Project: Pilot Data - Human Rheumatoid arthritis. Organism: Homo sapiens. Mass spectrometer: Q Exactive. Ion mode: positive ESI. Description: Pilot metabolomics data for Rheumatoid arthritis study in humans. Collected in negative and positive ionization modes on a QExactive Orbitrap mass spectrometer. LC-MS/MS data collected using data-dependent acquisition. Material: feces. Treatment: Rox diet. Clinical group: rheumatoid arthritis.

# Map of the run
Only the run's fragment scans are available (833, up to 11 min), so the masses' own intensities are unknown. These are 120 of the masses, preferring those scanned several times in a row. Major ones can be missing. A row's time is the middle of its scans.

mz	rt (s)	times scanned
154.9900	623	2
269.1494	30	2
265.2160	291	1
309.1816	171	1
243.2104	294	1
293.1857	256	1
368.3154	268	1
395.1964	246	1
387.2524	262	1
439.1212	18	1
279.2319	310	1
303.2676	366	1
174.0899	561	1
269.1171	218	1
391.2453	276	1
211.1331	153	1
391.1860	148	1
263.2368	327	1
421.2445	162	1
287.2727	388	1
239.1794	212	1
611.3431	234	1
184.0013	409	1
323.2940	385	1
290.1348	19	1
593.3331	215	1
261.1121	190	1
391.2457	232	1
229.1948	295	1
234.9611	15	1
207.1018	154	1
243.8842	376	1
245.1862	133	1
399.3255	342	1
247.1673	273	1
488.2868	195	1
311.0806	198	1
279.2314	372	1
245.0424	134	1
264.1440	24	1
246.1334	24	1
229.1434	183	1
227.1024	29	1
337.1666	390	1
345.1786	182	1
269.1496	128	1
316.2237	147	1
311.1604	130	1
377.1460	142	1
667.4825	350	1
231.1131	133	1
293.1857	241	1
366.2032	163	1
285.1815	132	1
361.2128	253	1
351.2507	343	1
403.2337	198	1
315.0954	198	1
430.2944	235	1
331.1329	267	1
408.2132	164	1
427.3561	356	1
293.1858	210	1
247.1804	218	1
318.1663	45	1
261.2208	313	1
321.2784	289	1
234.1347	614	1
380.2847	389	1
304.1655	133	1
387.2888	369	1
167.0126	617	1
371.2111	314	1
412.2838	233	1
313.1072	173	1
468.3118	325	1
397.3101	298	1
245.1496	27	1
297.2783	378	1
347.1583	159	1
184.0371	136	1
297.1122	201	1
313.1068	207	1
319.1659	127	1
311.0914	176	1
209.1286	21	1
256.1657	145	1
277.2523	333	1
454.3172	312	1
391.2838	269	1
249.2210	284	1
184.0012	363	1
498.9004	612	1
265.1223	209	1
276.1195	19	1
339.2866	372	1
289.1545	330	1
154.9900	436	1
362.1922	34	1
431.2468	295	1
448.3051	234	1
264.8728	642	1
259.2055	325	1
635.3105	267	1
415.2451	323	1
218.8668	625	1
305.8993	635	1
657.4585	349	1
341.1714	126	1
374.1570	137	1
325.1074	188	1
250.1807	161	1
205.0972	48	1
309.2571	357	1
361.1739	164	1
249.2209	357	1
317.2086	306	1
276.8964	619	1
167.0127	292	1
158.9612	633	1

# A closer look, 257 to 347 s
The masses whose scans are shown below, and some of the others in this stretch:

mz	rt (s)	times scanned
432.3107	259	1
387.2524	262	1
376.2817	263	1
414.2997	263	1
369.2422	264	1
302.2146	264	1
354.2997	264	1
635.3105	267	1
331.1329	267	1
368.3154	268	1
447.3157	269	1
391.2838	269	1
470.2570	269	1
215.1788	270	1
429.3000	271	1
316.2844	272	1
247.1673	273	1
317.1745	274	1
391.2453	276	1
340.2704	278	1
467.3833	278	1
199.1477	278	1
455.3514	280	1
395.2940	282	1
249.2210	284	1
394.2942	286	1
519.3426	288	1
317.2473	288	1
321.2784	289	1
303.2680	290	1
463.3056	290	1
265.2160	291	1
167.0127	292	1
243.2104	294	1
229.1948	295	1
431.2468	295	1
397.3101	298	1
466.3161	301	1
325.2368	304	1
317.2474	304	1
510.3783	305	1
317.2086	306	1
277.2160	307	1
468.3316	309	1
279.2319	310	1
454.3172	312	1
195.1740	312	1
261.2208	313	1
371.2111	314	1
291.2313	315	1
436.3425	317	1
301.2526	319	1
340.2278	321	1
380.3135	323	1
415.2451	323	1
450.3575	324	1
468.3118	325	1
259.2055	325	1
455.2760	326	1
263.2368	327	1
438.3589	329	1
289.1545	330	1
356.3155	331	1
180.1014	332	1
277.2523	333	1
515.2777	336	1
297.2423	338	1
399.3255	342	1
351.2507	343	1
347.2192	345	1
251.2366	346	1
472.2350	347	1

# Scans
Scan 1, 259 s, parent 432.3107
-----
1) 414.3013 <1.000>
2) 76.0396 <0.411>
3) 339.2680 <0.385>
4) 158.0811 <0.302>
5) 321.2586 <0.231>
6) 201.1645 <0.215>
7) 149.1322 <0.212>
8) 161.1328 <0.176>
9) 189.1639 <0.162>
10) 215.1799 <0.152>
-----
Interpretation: Neutral formula C26H43NO5 ([M+H-H2O]+); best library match Glycoursodeoxycholic acid, SMILES CC(CCC(=O)NCC(=O)O)C1CCC2C3C(O)CC4CC(O)CCC4(C)C3CCC12C. A positional isomer or stereoisomer could give the same spectrum. (Lipids and lipid-like molecules > Steroids and steroid derivatives).
Peaks: 76.0396 C2H6NO2+ | 149.1322 C11H17+ | 158.0811 C7H12NO3+ from *C(C)CCC(=O)NCC(=O)O | 161.1328 C12H17+ | 189.1639 C14H21+ | 201.1645 C15H21+ | 215.1799 C16H23+ | 321.2586 C24H33+ | 339.2680 C24H35O+ loss of C2H7NO3 | 414.3013 C26H40NO3+ loss of H2O

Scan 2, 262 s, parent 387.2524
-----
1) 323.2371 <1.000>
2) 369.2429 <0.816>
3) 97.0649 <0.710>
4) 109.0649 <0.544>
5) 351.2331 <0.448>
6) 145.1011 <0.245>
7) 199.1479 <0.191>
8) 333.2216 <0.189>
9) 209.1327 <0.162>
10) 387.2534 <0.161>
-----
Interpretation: Ion formula C24H35O4+; adduct and structure open. Confidence 1.00. Likely class: Steroids and steroid derivatives.
Peaks: 97.0649 C6H9O+ | 109.0649 C7H9O+ | 145.1011 C11H13+ | 199.1479 C15H19+ | 209.1327 C16H17+ | 323.2371 C23H31O+ loss of CH2O2 + H2O | 333.2216 C24H29O+ loss of 3 H2O | 351.2331 C24H31O2+ loss of 2 H2O | 369.2429 C24H33O3+ loss of H2O | 387.2534 precursor

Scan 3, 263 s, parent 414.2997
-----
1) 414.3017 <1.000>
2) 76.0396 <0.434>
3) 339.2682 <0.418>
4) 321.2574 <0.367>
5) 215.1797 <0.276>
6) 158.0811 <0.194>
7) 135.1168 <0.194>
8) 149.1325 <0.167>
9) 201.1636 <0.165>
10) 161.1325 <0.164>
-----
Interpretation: Comes out with scan 1, and the two masses fit one molecule, C26H43NO5, as [M+H-H2O]+ there and [M+H-2H2O]+ here. So this ion is probably C26H40NO3+.
Peaks: 76.0396 C2H6NO2+ | 135.1168 C10H15+ | 149.1325 C11H17+ | 158.0811 C7H12NO3+ | 161.1325 C12H17+ | 201.1636 C15H21+ | 215.1797 C16H23+ | 321.2574 C24H33+ loss of C2H7NO3 | 339.2682 C24H35O+ loss of C2H5NO2 | 414.3017 precursor

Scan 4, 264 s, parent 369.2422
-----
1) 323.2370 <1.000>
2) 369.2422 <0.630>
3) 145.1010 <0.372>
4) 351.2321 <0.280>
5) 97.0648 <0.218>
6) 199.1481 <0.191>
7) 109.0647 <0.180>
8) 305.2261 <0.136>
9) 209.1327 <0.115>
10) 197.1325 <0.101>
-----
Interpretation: Ion formula C24H33O3+; adduct and structure open. Confidence 1.00. Likely class: Steroids and steroid derivatives.
Peaks: 97.0648 C6H9O+ | 109.0647 C7H9O+ | 145.1010 C11H13+ | 197.1325 C15H17+ | 199.1481 C15H19+ | 209.1327 C16H17+ | 305.2261 C23H29+ loss of CH2O2 + H2O | 323.2370 C23H31O+ loss of CH2O2 | 351.2321 C24H31O2+ loss of H2O | 369.2422 precursor

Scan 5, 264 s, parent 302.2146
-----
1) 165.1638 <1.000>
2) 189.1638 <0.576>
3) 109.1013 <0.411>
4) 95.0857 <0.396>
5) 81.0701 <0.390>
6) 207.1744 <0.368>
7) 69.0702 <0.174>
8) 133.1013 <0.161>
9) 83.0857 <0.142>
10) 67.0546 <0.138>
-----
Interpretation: Best ion formula, uncertain: C16H32NO2S+. Confidence 0.81.
Peaks: 67.0546 C5H7+ | 69.0702 C5H9+ | 81.0701 C6H9+ | 83.0857 C6H11+ | 95.0857 C7H11+ | 109.1013 C8H13+ | 133.1013 C10H13+ | 165.1638 C12H21+ | 189.1638 C14H21+ | 207.1744 C14H23O+

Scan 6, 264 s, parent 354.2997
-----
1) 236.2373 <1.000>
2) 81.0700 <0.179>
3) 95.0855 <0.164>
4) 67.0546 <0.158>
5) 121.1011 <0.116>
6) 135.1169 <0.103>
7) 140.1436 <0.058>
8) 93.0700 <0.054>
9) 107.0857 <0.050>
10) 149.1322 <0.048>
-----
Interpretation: Likely formula C21H39NO3 ([M+H]+, ion C21H40NO3+). Confidence 0.90.
Peaks: 67.0546 C5H7+ | 81.0700 C6H9+ | 93.0700 C7H9+ | 95.0855 C7H11+ | 107.0857 C8H11+ | 121.1011 C9H13+ | 135.1169 C10H15+ | 140.1436 C9H18N+ | 149.1322 C11H17+ | 236.2373 C16H30N+

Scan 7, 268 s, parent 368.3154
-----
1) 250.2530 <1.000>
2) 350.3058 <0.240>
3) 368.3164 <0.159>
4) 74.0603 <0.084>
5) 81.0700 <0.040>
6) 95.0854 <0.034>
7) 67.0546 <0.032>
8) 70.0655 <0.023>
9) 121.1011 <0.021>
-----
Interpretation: Ion formula C22H42NO3+; adduct and structure open. Confidence 0.98.
Peaks: 74.0603 C3H8NO+ | 81.0700 C6H9+ | 250.2530 C17H32N+ | 350.3058 C22H40NO2+ loss of H2O | 368.3164 precursor

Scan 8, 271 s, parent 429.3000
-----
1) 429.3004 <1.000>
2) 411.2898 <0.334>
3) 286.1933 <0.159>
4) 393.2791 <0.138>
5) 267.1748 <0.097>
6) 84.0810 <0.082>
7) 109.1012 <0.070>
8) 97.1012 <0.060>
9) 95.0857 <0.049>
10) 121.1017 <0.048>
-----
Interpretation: Formula only (level 4): ion C27H41O4+; adduct uncertain.
Peaks: 95.0857 C7H11+ | 97.1012 C7H13+ | 109.1012 C8H13+ | 121.1017 C9H13+ | 267.1748 C19H23O+ | 286.1933 C19H26O2+• | 393.2791 C27H37O2+ loss of 2 H2O | 411.2898 C27H39O3+ loss of H2O | 429.3004 precursor

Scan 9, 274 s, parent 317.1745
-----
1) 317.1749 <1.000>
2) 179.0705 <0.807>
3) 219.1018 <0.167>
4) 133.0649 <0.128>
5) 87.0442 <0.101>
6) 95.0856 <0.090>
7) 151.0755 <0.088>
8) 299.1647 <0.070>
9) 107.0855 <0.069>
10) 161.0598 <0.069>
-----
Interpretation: Ion formula C19H25O4+; adduct and structure open. Confidence 0.99.
Peaks: 87.0442 C4H7O2+ | 95.0856 C7H11+ | 107.0855 C8H11+ | 133.0649 C9H9O+ | 151.0755 C9H11O2+ | 161.0598 C10H9O2+ | 179.0705 C10H11O3+ | 219.1018 C13H15O3+ loss of C6H10O | 299.1647 C19H23O3+ loss of H2O | 317.1749 precursor

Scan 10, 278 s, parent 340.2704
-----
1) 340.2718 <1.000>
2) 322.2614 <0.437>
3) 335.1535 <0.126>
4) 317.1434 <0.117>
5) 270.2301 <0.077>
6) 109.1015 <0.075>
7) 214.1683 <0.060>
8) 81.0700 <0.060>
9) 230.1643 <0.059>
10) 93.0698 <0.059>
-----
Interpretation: Neutral losses: H2O to 322.2614. By mass alone: 109.1015 C8H13+, 93.0698 C7H9+, 81.0700 C6H9+. No formula scored well. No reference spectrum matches.

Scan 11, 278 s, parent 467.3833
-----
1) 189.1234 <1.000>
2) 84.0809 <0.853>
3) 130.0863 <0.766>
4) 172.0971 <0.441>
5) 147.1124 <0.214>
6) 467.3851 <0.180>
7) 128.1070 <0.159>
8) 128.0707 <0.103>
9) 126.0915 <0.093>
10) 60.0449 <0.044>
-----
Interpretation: Ion formula C27H51N2O4+; adduct and structure open. Confidence 0.93.
Peaks: 60.0449 C2H6NO+ | 84.0809 C5H10N+ | 126.0915 C7H12NO+ | 128.0707 C6H10NO2+ | 128.1070 C7H14NO+ | 130.0863 C6H12NO2+ | 147.1124 C6H15N2O2+ | 172.0971 C8H14NO3+ | 189.1234 C8H17N2O3+ | 467.3851 precursor

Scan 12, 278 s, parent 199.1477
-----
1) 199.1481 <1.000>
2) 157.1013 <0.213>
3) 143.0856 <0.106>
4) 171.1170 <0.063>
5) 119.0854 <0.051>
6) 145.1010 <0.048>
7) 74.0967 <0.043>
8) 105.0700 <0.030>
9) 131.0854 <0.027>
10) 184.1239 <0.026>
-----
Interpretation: Ion formula C15H19+; adduct and structure open. Confidence 1.00.
Peaks: 105.0700 C8H9+ loss of C7H10 | 119.0854 C9H11+ loss of C6H8 | 131.0854 C10H11+ loss of C5H8 | 143.0856 C11H11+ loss of C4H8 | 145.1010 C11H13+ loss of C4H6 | 157.1013 C12H13+ loss of C3H6 | 171.1170 C13H15+ loss of C2H4 | 184.1239 C14H16+• | 199.1481 precursor

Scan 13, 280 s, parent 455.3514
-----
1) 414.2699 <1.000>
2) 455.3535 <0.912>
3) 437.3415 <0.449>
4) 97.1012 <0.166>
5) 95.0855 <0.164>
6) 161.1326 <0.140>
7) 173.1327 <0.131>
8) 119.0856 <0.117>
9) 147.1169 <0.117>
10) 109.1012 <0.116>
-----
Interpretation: Best ion formula, uncertain: C30H47O3+. Confidence 0.54.
Peaks: 95.0855 C7H11+ | 97.1012 C7H13+ | 109.1012 C8H13+ | 119.0856 C9H11+ | 147.1169 C11H15+ | 161.1326 C12H17+ | 173.1327 C13H17+ | 437.3415 C30H45O2+ loss of H2O | 455.3535 precursor

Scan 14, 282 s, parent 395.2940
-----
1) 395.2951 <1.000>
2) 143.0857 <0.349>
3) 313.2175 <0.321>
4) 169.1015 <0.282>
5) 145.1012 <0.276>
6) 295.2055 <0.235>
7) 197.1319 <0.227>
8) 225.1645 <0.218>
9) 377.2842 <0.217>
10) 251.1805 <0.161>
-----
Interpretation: Ion formula C27H39O2+; adduct and structure open. Confidence 0.99. Likely class: Steroids and steroid derivatives.
Peaks: 143.0857 C11H11+ | 145.1012 C11H13+ | 169.1015 C13H13+ | 197.1319 C15H17+ | 225.1645 C17H21+ | 251.1805 C19H23+ | 295.2055 C21H27O+ | 313.2175 C21H29O2+ loss of C6H10 | 377.2842 C27H37O+ loss of H2O | 395.2951 precursor

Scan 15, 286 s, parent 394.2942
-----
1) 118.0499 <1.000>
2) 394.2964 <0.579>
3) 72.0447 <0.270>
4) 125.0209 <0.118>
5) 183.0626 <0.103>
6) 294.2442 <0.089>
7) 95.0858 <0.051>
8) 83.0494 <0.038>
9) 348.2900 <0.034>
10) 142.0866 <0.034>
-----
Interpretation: The ion is best explained as C23H40NO4+.
Peaks: 72.0447 C3H6NO+ | 95.0858 C7H11+ | 118.0499 C4H8NO3+ | 294.2442 C18H32NO2+ | 394.2964 precursor

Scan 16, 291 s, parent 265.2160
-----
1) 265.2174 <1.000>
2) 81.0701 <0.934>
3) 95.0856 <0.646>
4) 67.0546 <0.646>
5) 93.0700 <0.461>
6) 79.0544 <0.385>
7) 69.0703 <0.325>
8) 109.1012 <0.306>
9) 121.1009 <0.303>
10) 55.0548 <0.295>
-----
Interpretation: Ion formula C17H29O2+; adduct and structure open. Confidence 1.00.
Peaks: 55.0548 C4H7+ | 67.0546 C5H7+ | 69.0703 C5H9+ | 79.0544 C6H7+ | 81.0701 C6H9+ | 93.0700 C7H9+ | 95.0856 C7H11+ | 109.1012 C8H13+ | 121.1009 C9H13+ | 265.2174 precursor

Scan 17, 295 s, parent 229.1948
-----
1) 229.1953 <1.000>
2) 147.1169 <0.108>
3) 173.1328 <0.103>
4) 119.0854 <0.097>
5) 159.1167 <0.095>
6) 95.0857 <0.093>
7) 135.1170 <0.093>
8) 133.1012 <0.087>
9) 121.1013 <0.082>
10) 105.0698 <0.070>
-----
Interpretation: Ion formula C17H25+; adduct and structure open. Confidence 0.99.
Peaks: 95.0857 C7H11+ | 105.0698 C8H9+ | 119.0854 C9H11+ | 121.1013 C9H13+ | 133.1012 C10H13+ loss of C7H12 | 135.1170 C10H15+ loss of C7H10 | 147.1169 C11H15+ loss of C6H10 | 159.1167 C12H15+ loss of C5H10 | 173.1328 C13H17+ loss of C4H8 | 229.1953 precursor

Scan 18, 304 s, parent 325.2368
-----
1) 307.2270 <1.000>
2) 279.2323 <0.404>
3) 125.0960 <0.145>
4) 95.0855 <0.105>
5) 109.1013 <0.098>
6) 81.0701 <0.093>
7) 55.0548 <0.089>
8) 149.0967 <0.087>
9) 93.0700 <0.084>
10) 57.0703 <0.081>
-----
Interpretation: Likely formula C19H32O4 ([M+H]+, ion C19H33O4+). Confidence 0.93.
Peaks: 55.0548 C4H7+ | 57.0703 C4H9+ | 81.0701 C6H9+ | 93.0700 C7H9+ | 95.0855 C7H11+ | 109.1013 C8H13+ | 125.0960 C8H13O+ | 149.0967 C10H13O+ | 279.2323 C18H31O2+ loss of CH2O2 | 307.2270 C19H31O3+ loss of H2O

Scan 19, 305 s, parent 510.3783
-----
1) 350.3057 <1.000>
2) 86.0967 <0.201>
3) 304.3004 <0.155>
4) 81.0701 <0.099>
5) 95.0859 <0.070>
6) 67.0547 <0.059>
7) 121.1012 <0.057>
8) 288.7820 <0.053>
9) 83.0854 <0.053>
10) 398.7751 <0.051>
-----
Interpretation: The ion is best explained as C29H52NO6+.
Peaks: 67.0547 C5H7+ | 81.0701 C6H9+ | 83.0854 C6H11+ | 86.0967 C5H12N+ | 95.0859 C7H11+ | 121.1012 C9H13+ | 304.3004 C21H38N+ | 350.3057 C22H40NO2+

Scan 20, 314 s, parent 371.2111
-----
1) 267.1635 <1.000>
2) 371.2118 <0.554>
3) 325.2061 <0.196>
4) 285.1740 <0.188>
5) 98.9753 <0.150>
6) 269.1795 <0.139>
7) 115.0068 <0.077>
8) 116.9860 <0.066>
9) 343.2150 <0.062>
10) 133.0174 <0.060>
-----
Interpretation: Neutral losses: CH2O2 to 325.2061. Tentative formulas, best first: C17H31N4O3S+ 0.31; C16H37O5P2+ 0.11. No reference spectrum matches.

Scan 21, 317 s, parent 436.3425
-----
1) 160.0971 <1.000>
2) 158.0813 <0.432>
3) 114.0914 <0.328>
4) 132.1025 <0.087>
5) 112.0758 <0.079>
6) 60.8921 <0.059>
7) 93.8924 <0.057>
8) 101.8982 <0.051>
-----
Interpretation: Best ion formula, uncertain: C26H46NO4+. Confidence 0.81.
Peaks: 112.0758 C6H10NO+ | 114.0914 C6H12NO+ | 132.1025 C6H14NO2+ | 158.0813 C7H12NO3+ | 160.0971 C7H14NO3+

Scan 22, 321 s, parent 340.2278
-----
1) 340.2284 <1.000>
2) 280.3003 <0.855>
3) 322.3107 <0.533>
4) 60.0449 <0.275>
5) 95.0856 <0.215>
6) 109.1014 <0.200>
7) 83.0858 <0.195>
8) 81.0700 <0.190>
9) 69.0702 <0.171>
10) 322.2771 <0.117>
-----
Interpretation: By mass alone: 109.1014 C8H13+, 95.0856 C7H11+, 83.0858 C6H11+, 81.0700 C6H9+, 69.0702 C5H9+, 60.0449 C2H6NO+. No formula scored well. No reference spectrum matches.

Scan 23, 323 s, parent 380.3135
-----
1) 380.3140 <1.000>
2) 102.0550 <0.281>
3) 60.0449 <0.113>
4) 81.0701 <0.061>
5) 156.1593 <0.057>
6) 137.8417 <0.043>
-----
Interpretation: Best ion formula, uncertain: C23H42NO3+. This scan alone may not settle the call. Confidence 0.67.
Peaks: 60.0449 C2H6NO+ | 81.0701 C6H9+ | 102.0550 C4H8NO2+ | 380.3140 precursor

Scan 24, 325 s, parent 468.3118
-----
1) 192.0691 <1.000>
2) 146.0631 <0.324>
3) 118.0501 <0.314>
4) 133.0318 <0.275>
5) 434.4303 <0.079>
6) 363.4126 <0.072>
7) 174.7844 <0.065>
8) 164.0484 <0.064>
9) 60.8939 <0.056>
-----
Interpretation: By mass alone: 118.0501 C4H8NO3+. Tentative formulas, best first: C26H46NO4S+ 0.09. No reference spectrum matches.

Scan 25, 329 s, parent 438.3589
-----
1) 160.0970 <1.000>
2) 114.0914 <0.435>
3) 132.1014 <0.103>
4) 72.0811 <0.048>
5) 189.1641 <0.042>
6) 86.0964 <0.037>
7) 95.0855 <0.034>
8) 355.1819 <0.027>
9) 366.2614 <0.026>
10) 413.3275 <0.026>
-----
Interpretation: Likely formula C26H47NO4 ([M+H]+, ion C26H48NO4+). Confidence 0.85. Likely class: Carboxylic acids and derivatives.
Peaks: 72.0811 C4H10N+ | 114.0914 C6H12NO+ | 132.1014 C6H14NO2+ | 160.0970 C7H14NO3+ | 189.1641 C14H21+

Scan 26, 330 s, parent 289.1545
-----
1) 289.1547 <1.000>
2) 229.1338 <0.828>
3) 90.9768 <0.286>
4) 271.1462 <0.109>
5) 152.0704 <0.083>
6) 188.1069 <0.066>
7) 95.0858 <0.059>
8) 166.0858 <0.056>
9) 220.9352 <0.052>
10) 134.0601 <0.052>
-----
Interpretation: Likely formula C16H20N2O3 ([M+H]+, ion C16H21N2O3+). Confidence 0.80.
Peaks: 95.0858 C7H11+ | 134.0601 C8H8NO+ | 152.0704 C8H10NO2+ | 166.0858 C9H12NO2+ | 188.1069 C12H14NO+ | 229.1338 C14H17N2O+ loss of C2H4O2 | 289.1547 precursor

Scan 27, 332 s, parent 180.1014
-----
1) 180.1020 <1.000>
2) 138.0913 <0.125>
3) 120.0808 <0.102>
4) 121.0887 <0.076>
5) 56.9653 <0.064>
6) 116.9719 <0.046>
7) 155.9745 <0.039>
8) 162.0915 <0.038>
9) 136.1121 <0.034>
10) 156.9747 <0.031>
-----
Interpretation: Best ion formula, uncertain: C10H14NO2+. Possibly formed in the source. Confidence 0.69.
Peaks: 120.0808 C8H10N+ loss of C2H4O2 | 121.0887 C8H11N+• | 136.1121 C9H14N+ loss of CO2 | 138.0913 C8H12NO+ loss of C2H2O | 162.0915 C10H12NO+ loss of H2O | 180.1020 precursor

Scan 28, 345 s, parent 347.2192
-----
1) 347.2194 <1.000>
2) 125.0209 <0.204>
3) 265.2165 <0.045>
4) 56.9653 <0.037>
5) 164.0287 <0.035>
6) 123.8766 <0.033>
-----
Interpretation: Best ion formula, uncertain: C19H32NaO4+. Confidence 0.88.
Peaks: 125.0209 C4H6NaO3+ | 265.2165 C17H29O2+ loss of C2H3NaO2 | 347.2194 precursor

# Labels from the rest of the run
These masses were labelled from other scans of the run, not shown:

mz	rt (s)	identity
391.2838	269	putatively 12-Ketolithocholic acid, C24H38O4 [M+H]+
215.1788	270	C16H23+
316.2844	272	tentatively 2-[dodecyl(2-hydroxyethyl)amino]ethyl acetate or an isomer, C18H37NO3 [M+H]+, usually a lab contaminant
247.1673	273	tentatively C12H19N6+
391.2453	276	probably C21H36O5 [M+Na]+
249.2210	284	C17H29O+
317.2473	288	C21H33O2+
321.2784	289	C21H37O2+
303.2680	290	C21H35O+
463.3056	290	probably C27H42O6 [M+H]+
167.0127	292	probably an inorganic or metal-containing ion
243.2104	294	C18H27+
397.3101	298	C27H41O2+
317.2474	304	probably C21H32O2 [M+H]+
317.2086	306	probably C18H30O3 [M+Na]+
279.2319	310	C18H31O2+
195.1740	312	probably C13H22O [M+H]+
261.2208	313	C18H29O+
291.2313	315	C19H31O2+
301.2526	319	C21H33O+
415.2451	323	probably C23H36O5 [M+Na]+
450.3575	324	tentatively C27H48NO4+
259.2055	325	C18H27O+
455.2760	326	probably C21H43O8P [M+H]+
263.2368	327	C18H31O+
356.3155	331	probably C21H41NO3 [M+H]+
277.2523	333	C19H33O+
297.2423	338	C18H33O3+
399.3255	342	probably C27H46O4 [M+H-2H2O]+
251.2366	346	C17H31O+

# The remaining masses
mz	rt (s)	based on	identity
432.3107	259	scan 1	putatively Glycoursodeoxycholic acid, C26H43NO5 [M+H-H2O]+
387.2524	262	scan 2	C24H35O4+
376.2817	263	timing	probably [M+Na]+ of the molecule that gives 354.2997 (C21H39NO3)
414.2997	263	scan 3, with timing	probably [M+H-2H2O]+ of the molecule that gives 432.3107 (putatively Glycoursodeoxycholic acid)
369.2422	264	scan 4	C24H33O3+
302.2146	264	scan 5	tentatively C16H32NO2S+
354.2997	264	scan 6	probably C21H39NO3 [M+H]+
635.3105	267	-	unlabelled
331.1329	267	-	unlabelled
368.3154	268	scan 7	C22H42NO3+
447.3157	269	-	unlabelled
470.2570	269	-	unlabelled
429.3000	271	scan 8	C27H41O4+
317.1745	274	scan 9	C19H25O4+
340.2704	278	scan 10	unlabelled
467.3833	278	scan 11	C27H51N2O4+
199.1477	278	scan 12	C15H19+
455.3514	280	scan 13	tentatively C30H47O3+
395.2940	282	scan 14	C27H39O2+
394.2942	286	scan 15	C23H40NO4+
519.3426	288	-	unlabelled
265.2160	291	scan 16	C17H29O2+
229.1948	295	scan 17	C17H25+
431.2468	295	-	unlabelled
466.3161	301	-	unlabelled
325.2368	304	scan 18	probably C19H32O4 [M+H]+
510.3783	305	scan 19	C29H52NO6+
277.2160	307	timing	probably [M+H-H2O]+ of the molecule that gives 317.2086 (C18H30O3)
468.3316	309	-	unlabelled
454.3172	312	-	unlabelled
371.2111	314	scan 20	unlabelled
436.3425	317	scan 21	tentatively C26H46NO4+
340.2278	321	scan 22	unlabelled
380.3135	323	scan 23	tentatively C23H42NO3+
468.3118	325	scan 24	unlabelled
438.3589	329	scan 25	probably C26H47NO4 [M+H]+
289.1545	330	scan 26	probably C16H20N2O3 [M+H]+
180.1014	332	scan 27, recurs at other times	tentatively C10H14NO2+ (perhaps background, or a peak's tail)
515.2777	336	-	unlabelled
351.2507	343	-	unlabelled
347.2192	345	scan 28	tentatively C19H32NaO4+
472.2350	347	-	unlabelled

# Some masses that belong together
- At 259 s, 2 masses probably come from one molecule, putatively Glycoursodeoxycholic acid (C26H43NO5): 432.3107 [M+H-H2O]+ and 414.2997 [M+H-2H2O]+.
- At 264 s, 2 masses probably come from one molecule, C21H39NO3: 354.2997 [M+H]+ and 376.2817 [M+Na]+.
- At 306 s, 2 masses probably come from one molecule, C18H30O3: 317.2086 [M+Na]+ and 277.2160 [M+H-H2O]+.